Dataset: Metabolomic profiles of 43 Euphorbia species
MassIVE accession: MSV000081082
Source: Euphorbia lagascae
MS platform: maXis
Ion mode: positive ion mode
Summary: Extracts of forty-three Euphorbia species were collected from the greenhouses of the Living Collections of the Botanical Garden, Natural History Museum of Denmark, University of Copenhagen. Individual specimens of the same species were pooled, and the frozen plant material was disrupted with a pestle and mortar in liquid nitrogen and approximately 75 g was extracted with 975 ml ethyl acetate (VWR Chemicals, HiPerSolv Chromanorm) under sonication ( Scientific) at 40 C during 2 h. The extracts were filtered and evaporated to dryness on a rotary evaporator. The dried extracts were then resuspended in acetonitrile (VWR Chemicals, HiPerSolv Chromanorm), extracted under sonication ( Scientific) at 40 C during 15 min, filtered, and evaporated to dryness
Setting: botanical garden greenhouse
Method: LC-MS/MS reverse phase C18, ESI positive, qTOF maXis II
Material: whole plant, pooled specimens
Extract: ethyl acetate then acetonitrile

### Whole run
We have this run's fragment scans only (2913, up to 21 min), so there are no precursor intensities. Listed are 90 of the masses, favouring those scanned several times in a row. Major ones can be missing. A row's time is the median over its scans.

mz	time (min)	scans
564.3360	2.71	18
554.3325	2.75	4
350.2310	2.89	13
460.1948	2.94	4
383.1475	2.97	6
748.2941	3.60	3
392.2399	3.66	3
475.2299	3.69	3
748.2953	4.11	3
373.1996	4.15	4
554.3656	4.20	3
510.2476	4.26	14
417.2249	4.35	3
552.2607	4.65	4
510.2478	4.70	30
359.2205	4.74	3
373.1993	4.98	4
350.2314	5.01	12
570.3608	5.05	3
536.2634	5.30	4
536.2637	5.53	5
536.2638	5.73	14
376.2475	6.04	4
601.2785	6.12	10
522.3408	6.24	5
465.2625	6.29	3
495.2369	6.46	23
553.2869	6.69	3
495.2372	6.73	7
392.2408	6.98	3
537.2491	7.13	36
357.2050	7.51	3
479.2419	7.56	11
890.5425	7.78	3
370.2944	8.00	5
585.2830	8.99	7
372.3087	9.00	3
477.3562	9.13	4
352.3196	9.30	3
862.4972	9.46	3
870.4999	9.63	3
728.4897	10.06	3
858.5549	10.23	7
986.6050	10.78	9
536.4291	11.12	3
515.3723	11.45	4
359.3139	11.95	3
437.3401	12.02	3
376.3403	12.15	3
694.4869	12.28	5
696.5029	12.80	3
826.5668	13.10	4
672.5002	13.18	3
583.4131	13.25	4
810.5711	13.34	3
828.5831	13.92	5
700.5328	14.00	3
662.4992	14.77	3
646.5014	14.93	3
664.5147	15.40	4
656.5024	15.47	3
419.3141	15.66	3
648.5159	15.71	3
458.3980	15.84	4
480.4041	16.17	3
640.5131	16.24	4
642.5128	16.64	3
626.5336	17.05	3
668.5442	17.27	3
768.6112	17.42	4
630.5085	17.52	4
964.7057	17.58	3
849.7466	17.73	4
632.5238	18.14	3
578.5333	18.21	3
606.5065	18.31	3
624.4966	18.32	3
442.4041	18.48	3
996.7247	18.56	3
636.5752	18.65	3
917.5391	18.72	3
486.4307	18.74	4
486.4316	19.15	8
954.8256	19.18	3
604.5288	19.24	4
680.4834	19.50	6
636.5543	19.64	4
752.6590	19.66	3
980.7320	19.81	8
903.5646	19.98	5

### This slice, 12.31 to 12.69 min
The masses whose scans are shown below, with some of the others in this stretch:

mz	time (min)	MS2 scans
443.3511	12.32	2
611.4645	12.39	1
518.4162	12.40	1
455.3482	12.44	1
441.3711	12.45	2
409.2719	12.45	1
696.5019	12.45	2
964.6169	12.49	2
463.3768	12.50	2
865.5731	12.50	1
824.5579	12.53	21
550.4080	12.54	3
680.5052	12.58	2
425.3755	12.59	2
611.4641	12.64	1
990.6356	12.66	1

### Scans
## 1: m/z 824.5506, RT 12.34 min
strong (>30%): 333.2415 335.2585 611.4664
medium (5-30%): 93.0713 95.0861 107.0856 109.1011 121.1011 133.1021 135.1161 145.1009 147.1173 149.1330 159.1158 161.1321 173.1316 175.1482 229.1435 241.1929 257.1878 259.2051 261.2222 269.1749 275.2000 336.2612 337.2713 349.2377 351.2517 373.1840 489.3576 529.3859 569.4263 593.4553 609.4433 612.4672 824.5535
By mass alone: 173.1316 C13H17+, 159.1158 C12H15+, 145.1009 C11H13+, 109.1011 C8H13+.

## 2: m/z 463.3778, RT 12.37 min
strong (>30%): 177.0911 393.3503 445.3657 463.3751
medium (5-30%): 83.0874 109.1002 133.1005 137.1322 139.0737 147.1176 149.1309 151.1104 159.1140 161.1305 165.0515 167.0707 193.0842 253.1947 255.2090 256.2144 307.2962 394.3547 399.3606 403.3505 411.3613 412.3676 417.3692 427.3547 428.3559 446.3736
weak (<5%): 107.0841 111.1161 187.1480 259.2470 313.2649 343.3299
The ion is C29H51O4+. (p = 0.90).
Candidates for C29H50O4 [M+H]+, with the chance of each:
- Alpha-Tocospiro A, CC(=O)C1(O)C(C)=C(C)C(=O)C12CCC(C)(CCCC(C)CCCC(C)CCCC(C)C)O2 (0.07)
- CC(C)C(C)C(C)CC(C)(O)C1=CCC2C3CC(O)C4(O)CC(O)CCC4(C)C3CCC12C (0.03)
- none of these (0.90)
Peak formulas, by exact mass:
- 107.0841 C8H11+
- 109.1002 C8H13+
- 111.1161 C8H15+
- 137.1322 C10H17+
- 139.0737 C8H11O2+
- 151.1104 C10H15O+
- 193.0842 C11H13O3+
- 307.2962 C21H39O+ (loss of C8H12O3)
- 399.3606 C28H47O+ (loss of CH2O2 + H2O)
- 417.3692 C28H49O2+ (loss of CH2O2)
- 427.3547 C29H47O2+ (loss of 2 H2O)
- 445.3657 C29H49O3+ (loss of H2O)
- 446.3736 C29H50O3+•
- 463.3751 precursor

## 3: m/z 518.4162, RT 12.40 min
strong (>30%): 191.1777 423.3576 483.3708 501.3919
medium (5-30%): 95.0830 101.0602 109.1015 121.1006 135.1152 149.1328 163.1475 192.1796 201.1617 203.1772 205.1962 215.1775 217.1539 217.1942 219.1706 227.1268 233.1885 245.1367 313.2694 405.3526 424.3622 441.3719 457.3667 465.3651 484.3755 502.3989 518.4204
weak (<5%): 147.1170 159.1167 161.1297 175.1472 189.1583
Ranked ion formulas (unconfirmed): C32H56NO4+, score 0.39. By mass alone: 163.1475 C12H19+.

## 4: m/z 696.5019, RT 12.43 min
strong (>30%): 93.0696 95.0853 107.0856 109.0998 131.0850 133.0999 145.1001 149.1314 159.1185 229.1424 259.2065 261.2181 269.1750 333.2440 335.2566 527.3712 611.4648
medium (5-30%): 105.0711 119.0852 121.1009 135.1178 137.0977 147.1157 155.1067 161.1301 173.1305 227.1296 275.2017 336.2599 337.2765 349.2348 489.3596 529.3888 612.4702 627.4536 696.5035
By mass alone: 173.1305 C13H17+, 145.1001 C11H13+, 131.0850 C10H11+, 119.0852 C9H11+, 109.0998 C8H13+, 95.0853 C7H11+, 93.0696 C7H9+.

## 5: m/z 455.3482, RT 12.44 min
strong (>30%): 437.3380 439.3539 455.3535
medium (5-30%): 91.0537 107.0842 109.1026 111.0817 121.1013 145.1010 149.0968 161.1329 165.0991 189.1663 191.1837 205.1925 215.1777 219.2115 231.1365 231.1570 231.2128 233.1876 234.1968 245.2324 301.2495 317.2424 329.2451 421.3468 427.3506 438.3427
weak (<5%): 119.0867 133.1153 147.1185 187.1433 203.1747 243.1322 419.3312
Neutral losses: CO to 427.3506. By mass alone: 145.1010 C11H13+, 107.0842 C8H11+, 91.0537 C7H7+.

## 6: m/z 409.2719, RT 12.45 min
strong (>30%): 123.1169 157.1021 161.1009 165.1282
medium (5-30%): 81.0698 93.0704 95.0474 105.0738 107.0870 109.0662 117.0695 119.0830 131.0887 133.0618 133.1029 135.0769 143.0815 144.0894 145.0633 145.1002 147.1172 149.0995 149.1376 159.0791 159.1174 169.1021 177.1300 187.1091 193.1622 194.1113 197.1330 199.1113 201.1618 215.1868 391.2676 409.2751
By mass alone: 145.1002 C11H13+, 117.0695 C9H9+, 81.0698 C6H9+.

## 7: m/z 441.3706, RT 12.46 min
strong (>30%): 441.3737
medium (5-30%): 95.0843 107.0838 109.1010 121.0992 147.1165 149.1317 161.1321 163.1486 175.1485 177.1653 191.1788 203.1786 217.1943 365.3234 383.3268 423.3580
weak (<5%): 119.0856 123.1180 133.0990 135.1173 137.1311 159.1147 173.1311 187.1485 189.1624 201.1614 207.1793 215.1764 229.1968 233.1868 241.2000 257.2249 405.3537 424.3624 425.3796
Neutral losses: H2O to 423.3580. By mass alone: 173.1311 C13H17+, 137.1311 C10H17+, 109.1010 C8H13+, 107.0838 C8H11+, 95.0843 C7H11+.

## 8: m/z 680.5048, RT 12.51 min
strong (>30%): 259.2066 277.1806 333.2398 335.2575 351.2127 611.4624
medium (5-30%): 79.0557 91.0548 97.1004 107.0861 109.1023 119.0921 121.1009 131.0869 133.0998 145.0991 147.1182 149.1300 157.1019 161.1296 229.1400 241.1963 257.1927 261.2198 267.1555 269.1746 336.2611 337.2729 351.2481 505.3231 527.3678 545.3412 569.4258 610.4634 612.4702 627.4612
By mass alone: 97.1004 C7H13+.

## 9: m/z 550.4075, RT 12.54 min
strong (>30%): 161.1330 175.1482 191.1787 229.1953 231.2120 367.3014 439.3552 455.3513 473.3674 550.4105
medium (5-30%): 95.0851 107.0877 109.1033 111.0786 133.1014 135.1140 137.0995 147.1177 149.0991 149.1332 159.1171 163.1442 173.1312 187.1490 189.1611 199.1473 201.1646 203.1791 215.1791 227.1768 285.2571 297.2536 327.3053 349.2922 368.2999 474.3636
By mass alone: 173.1312 C13H17+, 95.0851 C7H11+.

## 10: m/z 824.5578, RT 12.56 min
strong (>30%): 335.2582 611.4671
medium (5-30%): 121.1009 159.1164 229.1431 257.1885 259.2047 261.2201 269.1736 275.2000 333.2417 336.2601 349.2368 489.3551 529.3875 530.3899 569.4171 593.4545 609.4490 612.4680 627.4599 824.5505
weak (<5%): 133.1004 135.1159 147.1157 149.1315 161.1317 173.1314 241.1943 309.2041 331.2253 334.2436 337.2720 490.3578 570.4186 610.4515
By mass alone: 159.1164 C12H15+.

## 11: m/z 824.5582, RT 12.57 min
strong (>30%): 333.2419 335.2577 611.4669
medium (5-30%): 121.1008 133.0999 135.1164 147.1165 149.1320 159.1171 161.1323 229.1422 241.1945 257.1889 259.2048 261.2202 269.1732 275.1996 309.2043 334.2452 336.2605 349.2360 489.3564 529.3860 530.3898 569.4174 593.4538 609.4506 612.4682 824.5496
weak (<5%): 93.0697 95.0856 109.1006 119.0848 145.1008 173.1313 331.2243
No confident match or formula.

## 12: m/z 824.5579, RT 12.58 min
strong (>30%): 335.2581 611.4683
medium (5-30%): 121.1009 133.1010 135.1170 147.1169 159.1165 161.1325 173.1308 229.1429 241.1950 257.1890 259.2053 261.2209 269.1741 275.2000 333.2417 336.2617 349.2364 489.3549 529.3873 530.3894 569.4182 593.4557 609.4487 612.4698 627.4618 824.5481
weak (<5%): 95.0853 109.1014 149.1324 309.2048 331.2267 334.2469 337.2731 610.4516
By mass alone: 173.1308 C13H17+.

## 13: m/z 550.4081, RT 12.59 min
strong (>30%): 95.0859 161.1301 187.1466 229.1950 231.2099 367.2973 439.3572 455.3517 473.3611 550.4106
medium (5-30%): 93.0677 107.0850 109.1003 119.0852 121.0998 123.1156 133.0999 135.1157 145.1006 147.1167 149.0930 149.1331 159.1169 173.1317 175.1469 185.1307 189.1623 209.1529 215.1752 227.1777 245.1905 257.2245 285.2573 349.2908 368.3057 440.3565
Likely formula C32H52O6 ([M+NH4]+, ion C32H56NO6+).

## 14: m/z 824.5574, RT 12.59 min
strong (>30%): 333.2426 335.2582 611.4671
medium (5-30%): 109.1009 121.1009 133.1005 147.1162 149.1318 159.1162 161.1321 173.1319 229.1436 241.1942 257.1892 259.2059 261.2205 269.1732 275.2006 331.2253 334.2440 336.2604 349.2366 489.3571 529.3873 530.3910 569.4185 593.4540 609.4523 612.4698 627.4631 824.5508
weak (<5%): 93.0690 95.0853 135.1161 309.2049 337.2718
By mass alone: 173.1319 C13H17+, 159.1162 C12H15+, 109.1009 C8H13+.

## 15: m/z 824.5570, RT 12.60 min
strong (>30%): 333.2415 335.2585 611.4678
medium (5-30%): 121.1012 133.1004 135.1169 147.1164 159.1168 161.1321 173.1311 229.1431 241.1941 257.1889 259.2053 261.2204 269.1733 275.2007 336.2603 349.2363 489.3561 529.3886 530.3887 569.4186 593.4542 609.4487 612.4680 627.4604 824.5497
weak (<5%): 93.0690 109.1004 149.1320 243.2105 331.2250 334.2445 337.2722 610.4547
By mass alone: 173.1311 C13H17+.

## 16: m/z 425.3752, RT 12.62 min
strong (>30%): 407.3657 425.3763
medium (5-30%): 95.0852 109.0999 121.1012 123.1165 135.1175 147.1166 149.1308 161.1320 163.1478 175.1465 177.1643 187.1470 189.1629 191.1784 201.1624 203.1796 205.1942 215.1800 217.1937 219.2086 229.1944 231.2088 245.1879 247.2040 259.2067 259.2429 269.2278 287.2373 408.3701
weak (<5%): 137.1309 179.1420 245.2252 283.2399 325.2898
The ion is C30H49O+. (p = 0.99).
Peak formulas, by exact mass:
- 95.0852 C7H11+
- 109.0999 C8H13+
- 123.1165 C9H15+
- 137.1309 C10H17+
- 163.1478 C12H19+
- 175.1465 C13H19+
- 179.1420 C12H19O+
- 187.1470 C14H19+
- 189.1629 C14H21+
- 191.1784 C14H23+
- 201.1624 C15H21+
- 205.1942 C15H25+
- 217.1937 C16H25+
- 219.2086 C16H27+
- 229.1944 C17H25+ (loss of C13H24O)
- 231.2088 C17H27+ (loss of C13H22O)
- 245.1879 C17H25O+ (loss of C13H24)
- 245.2252 C18H29+ (loss of C12H20O)
- 247.2040 C17H27O+ (loss of C13H22)
- 283.2399 C21H31+ (loss of C9H18O)
- 407.3657 C30H47+ (loss of H2O)
- 425.3763 precursor

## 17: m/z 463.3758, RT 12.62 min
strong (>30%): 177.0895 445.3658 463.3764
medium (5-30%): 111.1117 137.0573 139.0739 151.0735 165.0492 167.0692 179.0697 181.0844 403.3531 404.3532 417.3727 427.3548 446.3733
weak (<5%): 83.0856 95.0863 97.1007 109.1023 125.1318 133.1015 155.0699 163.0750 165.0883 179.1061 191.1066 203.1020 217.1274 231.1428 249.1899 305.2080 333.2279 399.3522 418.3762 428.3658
The ion is C29H51O4+. (p = 1.00).
Peak formulas, by exact mass:
- 83.0856 C6H11+
- 139.0739 C8H11O2+
- 151.0735 C9H11O2+
- 163.0750 C10H11O2+
- 167.0692 C9H11O3+
- 177.0895 C11H13O2+
- 179.0697 C10H11O3+
- 179.1061 C11H15O2+
- 181.0844 C10H13O3+
- 403.3531 C27H47O2+ (loss of C2H4O2)
- 427.3548 C29H47O2+ (loss of 2 H2O)
- 445.3658 C29H49O3+ (loss of H2O)
- 446.3733 C29H50O3+•
- 463.3764 precursor

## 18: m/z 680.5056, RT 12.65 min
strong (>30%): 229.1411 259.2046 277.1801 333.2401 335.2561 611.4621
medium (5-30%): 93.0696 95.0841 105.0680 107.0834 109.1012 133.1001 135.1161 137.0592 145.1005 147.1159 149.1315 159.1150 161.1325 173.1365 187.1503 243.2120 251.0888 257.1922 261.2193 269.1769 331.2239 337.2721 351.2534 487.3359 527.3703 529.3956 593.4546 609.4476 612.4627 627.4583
Best ion formula, uncertain: C39H70NO8+. (p = 0.56).
Peak formulas, by exact mass:
- 93.0696 C7H9+
- 95.0841 C7H11+
- 109.1012 C8H13+
- 137.0592 C8H9O2+
- 145.1005 C11H13+
- 159.1150 C12H15+
- 229.1411 C12H21O4+
- 251.0888 C13H15O5+
- 259.2046 C18H27O+
- 261.2193 C18H29O+
- 277.1801 C20H23N+•
- 331.2239 C21H31O3+
- 333.2401 C21H33O3+
- 335.2561 C21H35O3+
- 337.2721 C21H37O3+
- 351.2534 C24H33NO+•
- 609.4476 C39H61O5+
- 627.4583 C39H63O6+ (loss of 2 H2O + NH3)

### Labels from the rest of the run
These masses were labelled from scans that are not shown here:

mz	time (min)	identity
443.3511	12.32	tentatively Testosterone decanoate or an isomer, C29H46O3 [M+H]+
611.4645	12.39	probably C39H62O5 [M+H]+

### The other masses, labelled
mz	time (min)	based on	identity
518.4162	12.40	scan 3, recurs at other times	unassigned (perhaps background, or a peak's tail)
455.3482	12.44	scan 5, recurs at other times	unassigned (perhaps background, or a peak's tail)
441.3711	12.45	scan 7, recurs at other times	unassigned (perhaps background, or a peak's tail)
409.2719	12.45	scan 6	unassigned
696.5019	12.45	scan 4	unassigned
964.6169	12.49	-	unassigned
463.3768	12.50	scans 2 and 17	C29H51O4+
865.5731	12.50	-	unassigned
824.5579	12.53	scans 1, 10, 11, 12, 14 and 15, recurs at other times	unassigned (perhaps background, or a peak's tail)
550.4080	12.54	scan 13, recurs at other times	probably C32H52O6 [M+NH4]+ (perhaps background, or a peak's tail)
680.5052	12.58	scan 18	tentatively C39H70NO8+
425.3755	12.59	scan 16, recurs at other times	C30H49O+ (perhaps background, or a peak's tail)
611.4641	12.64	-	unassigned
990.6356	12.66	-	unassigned